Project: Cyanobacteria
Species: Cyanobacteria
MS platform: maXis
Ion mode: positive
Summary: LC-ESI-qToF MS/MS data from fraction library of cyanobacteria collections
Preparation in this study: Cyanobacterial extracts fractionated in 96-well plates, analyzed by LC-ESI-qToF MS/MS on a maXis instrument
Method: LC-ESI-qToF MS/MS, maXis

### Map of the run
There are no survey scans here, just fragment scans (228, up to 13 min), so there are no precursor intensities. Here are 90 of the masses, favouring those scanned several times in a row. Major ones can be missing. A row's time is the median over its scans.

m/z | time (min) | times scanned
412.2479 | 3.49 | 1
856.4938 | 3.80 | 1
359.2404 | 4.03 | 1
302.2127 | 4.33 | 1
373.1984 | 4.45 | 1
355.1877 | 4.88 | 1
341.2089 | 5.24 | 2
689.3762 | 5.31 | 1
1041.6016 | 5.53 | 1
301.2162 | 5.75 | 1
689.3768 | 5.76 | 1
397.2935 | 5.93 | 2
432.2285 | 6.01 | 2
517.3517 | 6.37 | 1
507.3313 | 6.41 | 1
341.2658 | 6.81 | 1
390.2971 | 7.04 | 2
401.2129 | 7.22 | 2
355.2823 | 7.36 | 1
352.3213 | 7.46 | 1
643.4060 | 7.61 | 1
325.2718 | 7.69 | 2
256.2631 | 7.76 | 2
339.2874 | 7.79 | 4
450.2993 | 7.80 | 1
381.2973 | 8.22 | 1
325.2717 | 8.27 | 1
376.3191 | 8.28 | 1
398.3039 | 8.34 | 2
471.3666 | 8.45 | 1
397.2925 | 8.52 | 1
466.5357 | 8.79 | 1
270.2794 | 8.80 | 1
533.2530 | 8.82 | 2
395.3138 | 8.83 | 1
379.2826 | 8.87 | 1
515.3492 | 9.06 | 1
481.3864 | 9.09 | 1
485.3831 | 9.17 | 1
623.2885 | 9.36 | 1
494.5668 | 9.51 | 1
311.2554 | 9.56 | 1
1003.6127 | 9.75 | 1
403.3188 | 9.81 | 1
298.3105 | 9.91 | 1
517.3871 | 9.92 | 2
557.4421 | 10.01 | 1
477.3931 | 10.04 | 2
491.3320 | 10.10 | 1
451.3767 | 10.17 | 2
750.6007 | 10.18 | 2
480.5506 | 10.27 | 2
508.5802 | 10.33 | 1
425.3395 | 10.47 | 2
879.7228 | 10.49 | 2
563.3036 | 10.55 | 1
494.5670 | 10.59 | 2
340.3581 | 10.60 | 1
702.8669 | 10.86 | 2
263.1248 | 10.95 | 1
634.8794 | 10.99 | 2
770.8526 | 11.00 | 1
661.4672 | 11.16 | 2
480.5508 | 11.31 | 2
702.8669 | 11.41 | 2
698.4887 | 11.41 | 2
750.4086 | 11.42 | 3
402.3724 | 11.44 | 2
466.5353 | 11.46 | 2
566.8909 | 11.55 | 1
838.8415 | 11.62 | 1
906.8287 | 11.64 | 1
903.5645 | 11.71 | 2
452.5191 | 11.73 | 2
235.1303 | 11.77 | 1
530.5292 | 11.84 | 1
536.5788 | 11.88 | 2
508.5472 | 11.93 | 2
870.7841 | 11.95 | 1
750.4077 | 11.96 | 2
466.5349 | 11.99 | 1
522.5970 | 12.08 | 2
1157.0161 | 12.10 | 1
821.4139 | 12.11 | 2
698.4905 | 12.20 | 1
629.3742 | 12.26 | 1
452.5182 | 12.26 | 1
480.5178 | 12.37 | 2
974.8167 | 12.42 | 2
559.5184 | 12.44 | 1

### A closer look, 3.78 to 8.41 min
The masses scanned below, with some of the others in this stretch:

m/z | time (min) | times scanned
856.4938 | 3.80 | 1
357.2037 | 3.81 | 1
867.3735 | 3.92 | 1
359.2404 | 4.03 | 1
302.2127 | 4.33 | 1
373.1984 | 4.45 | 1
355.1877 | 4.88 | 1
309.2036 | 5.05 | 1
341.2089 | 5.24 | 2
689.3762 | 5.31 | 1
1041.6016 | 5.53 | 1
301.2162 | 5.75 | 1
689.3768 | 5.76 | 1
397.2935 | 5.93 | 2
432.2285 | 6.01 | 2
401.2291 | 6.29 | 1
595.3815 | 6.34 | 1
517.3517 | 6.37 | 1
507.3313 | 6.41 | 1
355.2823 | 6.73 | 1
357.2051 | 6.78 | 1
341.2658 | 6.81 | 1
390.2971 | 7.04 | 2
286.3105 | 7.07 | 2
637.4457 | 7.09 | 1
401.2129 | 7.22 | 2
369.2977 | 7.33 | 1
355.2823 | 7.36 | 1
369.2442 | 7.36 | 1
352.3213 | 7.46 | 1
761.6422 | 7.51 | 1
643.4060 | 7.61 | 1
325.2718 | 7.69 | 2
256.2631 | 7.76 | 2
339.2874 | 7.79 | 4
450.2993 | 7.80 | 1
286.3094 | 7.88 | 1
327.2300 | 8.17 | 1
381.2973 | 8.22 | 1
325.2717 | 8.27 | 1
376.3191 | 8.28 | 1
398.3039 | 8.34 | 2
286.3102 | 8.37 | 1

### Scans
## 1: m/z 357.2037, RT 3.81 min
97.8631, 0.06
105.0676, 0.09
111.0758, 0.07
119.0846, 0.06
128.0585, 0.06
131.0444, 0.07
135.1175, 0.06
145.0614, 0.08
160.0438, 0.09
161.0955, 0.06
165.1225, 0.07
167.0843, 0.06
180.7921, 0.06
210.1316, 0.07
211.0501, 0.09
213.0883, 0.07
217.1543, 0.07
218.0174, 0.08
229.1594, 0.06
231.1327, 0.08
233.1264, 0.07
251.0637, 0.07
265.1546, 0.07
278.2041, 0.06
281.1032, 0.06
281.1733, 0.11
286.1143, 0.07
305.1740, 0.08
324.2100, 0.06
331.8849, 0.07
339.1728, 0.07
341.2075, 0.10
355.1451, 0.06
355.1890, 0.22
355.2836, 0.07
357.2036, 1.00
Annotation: Tentative composition C20H30NaO4+. This scan alone may not settle the call.

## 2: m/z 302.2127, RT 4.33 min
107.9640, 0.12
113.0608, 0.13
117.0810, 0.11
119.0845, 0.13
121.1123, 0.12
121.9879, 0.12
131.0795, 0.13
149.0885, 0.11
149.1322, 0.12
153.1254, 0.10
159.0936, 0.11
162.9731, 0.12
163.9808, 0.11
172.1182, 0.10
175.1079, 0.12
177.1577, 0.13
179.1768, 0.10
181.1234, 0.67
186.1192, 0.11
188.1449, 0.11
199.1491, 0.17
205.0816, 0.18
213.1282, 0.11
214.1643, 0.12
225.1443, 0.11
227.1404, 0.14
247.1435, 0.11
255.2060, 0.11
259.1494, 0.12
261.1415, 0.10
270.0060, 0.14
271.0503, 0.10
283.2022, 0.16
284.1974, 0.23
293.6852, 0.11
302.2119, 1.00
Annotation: Tentative composition C19H28NO2+.

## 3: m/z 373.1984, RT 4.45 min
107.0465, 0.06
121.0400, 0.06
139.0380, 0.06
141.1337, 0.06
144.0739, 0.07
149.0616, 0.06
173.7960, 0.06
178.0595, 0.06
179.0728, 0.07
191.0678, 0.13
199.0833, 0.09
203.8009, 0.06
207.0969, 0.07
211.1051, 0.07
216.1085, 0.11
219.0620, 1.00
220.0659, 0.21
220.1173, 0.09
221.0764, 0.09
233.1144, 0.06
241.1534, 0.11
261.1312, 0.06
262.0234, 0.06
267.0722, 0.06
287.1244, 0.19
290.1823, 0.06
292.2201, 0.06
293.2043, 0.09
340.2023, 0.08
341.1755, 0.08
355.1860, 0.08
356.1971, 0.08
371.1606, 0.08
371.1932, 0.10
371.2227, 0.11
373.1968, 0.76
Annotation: Tentative composition C20H30NaO5+.
Peak formulas, by exact mass:
  107.0465: C5H8NaO+
  191.0678: C9H12NaO3+ (loss of C11H18O2)
  207.0969: C10H16NaO3+ (loss of C10H14O2)
  219.0620: C10H12NaO4+ (loss of C10H18O)
  221.0764: C10H14NaO4+ (loss of C10H16O)
  241.1534: C15H22NaO+ (loss of C5H8O4)
  341.1755: C19H26NaO4+ (loss of CH4O)
  355.1860: C20H28NaO4+ (loss of H2O)

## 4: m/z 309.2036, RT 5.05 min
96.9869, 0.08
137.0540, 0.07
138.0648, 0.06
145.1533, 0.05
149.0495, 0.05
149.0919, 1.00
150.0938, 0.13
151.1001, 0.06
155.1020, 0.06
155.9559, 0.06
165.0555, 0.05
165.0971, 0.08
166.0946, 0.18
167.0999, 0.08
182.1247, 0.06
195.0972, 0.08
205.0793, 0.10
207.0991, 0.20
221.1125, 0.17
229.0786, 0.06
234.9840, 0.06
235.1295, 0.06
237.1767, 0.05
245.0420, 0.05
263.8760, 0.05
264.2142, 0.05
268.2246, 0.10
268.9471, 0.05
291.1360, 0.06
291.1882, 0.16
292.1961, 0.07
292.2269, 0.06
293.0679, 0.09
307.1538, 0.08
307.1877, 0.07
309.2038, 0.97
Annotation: Likely formula C16H30O4 ([M+Na]+, ion C16H30NaO4+). This scan alone may not settle the call.
Peak formulas, by exact mass:
  149.0919: C8H14NaO+ (loss of C8H16O3)
  195.0972: C9H16NaO3+ (loss of C7H14O)
  207.0991: C10H16NaO3+ (loss of C6H14O)
  221.1125: C11H18NaO3+ (loss of C5H12O)
  235.1295: C12H20NaO3+ (loss of C4H10O)
  309.2038: C16H30NaO4+ (precursor)

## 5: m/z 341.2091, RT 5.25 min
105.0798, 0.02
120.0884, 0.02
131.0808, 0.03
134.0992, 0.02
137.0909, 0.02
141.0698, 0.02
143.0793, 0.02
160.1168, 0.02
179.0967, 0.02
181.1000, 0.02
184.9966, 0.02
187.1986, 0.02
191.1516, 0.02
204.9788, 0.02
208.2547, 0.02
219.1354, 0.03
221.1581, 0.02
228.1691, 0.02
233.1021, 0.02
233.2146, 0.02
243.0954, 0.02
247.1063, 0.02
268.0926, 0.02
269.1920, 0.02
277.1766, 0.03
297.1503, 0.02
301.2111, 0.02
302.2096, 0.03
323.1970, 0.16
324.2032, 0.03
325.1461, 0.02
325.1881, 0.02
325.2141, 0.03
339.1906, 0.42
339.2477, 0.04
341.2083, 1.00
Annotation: Tentative composition C22H29O3+. This scan alone may not settle the call.

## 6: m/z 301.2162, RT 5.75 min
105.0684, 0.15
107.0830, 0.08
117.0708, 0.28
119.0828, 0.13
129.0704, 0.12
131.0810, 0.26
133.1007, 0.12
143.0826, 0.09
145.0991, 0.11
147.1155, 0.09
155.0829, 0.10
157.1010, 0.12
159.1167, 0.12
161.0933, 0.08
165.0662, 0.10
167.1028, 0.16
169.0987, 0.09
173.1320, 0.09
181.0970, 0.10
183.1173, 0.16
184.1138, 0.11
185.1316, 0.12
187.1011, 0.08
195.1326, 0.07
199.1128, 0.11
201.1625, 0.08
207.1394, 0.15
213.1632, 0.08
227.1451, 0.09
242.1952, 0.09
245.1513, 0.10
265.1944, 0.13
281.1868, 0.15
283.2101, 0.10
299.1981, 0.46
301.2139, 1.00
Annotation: Composition C20H29O2+; not identified further.

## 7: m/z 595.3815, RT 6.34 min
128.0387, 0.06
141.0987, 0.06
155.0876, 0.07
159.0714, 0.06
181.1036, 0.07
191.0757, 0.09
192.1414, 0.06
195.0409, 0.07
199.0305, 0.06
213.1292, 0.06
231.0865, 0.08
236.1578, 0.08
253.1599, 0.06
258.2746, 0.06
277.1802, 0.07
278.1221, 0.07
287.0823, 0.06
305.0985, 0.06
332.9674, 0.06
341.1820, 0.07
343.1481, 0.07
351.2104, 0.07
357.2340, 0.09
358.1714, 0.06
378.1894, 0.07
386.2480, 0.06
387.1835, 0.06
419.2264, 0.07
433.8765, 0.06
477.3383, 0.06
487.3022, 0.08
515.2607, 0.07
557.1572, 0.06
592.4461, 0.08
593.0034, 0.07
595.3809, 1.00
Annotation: Tentative composition C31H56NaO9+. This ion alone may not settle the call.

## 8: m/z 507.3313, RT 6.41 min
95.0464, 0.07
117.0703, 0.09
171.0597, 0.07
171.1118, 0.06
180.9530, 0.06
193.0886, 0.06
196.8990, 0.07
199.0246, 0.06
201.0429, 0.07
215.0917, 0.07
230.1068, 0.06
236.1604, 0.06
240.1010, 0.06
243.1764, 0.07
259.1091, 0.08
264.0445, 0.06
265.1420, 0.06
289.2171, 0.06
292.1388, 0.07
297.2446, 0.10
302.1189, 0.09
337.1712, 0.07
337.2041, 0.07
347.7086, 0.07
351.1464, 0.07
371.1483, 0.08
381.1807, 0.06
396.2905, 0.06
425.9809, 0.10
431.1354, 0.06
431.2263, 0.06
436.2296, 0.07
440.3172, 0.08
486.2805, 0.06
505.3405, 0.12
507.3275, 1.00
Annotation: Tentative composition C29H47O7+. This scan alone may not settle the call.

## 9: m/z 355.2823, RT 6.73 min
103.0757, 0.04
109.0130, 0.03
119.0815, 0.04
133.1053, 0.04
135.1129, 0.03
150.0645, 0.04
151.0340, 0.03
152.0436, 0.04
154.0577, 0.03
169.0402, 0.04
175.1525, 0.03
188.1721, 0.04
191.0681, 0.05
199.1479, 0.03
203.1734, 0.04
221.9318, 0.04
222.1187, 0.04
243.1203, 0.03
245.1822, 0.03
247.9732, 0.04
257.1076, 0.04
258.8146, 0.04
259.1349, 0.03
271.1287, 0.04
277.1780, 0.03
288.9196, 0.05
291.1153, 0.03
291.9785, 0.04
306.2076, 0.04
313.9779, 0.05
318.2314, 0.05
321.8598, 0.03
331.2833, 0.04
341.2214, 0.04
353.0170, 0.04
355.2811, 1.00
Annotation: Tentative composition C21H39O4+. This scan alone may not settle the call.

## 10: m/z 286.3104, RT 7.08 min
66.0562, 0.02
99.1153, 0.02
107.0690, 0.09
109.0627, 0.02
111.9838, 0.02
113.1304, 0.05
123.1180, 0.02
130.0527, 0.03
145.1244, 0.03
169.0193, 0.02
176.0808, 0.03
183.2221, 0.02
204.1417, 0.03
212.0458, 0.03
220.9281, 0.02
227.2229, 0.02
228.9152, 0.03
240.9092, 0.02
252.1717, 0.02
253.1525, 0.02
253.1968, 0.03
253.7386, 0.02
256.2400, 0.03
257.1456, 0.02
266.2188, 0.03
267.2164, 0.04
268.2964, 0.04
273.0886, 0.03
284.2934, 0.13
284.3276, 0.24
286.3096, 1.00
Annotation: Composition C18H40NO+; not identified further. This scan alone may not settle the call.

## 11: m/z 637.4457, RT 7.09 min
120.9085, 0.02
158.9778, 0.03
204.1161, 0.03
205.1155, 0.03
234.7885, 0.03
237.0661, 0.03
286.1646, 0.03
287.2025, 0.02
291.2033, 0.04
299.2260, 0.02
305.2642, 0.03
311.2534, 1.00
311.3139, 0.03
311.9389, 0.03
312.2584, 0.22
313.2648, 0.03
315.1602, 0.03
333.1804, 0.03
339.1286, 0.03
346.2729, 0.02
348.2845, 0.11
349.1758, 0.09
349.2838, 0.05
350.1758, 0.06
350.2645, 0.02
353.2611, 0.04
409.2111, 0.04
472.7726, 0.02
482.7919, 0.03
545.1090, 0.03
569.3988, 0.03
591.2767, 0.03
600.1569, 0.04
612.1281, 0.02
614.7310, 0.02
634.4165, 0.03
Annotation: Tentative composition C33H66O9P+. Some main peaks are unassigned, so the spectrum may be mixed.

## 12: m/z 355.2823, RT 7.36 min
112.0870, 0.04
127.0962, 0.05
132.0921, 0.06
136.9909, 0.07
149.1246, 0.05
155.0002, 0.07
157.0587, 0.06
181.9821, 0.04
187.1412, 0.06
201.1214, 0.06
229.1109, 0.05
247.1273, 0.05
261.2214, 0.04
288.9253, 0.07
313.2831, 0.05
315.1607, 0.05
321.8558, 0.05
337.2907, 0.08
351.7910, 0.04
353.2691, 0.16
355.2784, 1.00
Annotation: Tentative composition C19H40NaO4+. This ion alone may not settle the call.

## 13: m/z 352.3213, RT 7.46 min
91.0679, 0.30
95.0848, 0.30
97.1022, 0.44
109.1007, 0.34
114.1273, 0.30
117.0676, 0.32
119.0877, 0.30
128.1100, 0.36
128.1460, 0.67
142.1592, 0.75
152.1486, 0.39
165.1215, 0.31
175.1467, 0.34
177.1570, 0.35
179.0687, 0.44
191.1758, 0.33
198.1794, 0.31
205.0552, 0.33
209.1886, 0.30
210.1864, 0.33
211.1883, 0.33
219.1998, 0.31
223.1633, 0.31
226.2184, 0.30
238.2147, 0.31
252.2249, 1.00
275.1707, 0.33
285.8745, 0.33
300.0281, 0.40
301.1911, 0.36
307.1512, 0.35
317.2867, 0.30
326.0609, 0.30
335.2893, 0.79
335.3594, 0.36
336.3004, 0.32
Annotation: Composition C22H42NO2+; not identified further. This scan alone may not settle the call. Some main peaks are unassigned, so the spectrum may be mixed.

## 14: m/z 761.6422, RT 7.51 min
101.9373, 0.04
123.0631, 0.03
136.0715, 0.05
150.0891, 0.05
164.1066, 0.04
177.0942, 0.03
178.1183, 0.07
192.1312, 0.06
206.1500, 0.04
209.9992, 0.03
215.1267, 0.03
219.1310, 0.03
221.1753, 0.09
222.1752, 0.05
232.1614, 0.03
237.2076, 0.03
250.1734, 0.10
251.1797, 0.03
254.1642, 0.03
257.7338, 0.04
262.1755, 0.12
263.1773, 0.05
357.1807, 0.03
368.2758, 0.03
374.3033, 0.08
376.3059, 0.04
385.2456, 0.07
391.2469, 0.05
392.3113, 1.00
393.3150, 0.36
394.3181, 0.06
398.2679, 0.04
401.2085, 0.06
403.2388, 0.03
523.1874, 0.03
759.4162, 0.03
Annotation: Tentative composition C44H86N2NaO6+.
Peak formulas, by exact mass:
  136.0715: C6H11NNaO+
  150.0891: C7H13NNaO+
  164.1066: C10H14NO+
  178.1183: C9H17NNaO+
  221.1753: C11H25O4+
  262.1755: C14H25NNaO2+
  376.3059: C20H42NO5+

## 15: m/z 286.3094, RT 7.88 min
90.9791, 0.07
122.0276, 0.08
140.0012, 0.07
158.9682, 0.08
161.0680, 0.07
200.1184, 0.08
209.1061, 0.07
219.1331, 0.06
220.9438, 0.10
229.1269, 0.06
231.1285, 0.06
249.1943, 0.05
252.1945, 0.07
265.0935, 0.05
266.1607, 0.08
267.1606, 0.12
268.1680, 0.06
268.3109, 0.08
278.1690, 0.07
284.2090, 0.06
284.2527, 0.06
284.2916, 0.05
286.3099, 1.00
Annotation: Tentative composition C18H40NO+. This scan alone may not settle the call.

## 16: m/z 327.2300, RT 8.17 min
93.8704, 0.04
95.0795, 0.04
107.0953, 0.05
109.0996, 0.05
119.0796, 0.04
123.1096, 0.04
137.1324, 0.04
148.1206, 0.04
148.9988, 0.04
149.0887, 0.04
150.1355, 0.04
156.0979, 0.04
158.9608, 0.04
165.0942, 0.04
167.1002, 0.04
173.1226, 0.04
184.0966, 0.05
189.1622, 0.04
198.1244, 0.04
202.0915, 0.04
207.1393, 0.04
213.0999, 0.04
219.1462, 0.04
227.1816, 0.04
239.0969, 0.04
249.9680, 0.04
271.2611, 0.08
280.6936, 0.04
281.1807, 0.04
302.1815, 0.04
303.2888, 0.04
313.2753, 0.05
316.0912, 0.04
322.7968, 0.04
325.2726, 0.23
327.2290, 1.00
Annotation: Composition C20H32NaO2+; not identified further. This ion alone may not settle the call.

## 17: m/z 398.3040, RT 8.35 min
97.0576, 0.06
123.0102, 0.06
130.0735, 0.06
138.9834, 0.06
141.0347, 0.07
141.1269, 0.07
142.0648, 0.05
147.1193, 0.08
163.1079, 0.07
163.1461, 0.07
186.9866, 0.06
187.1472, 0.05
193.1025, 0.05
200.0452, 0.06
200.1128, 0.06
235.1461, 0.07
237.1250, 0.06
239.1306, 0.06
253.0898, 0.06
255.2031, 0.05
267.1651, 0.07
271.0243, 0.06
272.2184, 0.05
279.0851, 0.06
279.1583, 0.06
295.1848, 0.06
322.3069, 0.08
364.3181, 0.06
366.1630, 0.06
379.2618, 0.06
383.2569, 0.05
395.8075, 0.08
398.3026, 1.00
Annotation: Tentative composition C24H41NNaO2+. This ion alone may not settle the call.

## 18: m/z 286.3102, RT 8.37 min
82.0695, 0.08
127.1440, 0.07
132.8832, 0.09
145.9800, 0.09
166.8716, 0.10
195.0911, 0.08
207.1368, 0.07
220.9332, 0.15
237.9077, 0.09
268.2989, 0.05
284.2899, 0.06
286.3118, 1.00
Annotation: Tentative composition C18H40NO+. This scan alone may not settle the call.

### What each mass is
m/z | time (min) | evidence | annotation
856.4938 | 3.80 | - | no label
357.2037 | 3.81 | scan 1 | tentatively C20H30NaO4+
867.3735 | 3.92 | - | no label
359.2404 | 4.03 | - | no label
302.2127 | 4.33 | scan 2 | tentatively C19H28NO2+
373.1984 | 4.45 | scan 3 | tentatively C20H30NaO5+
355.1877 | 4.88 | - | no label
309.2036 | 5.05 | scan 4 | probably C16H30O4 [M+Na]+
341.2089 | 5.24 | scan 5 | tentatively C22H29O3+
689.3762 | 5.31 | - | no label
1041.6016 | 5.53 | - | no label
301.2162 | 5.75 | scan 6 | probably C20H29O2+
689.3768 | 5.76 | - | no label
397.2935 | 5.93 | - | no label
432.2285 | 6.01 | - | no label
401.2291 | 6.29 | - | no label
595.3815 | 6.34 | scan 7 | tentatively C31H56NaO9+
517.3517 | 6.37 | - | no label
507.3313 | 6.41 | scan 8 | tentatively C29H47O7+
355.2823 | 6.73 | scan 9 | tentatively C21H39O4+
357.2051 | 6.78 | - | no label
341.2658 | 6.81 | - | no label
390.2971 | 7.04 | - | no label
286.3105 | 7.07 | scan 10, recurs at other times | probably C18H40NO+ (perhaps background, or a peak's tail)
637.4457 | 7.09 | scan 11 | tentatively C33H66O9P+ (the spectrum may be mixed)
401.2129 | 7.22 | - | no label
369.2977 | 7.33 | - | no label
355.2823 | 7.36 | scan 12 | tentatively C19H40NaO4+
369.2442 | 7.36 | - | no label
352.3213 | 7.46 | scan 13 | probably C22H42NO2+ (the spectrum may be mixed)
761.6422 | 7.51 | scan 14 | tentatively C44H86N2NaO6+
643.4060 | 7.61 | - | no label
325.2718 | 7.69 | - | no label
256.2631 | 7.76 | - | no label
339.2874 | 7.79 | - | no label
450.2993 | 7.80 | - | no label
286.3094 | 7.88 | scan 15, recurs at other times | tentatively C18H40NO+ (perhaps background, or a peak's tail)
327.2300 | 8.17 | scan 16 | probably C20H32NaO2+
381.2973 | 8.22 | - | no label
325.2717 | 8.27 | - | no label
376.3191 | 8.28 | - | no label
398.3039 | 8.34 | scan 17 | tentatively C24H41NNaO2+
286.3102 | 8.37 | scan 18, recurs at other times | tentatively C18H40NO+ (perhaps background, or a peak's tail)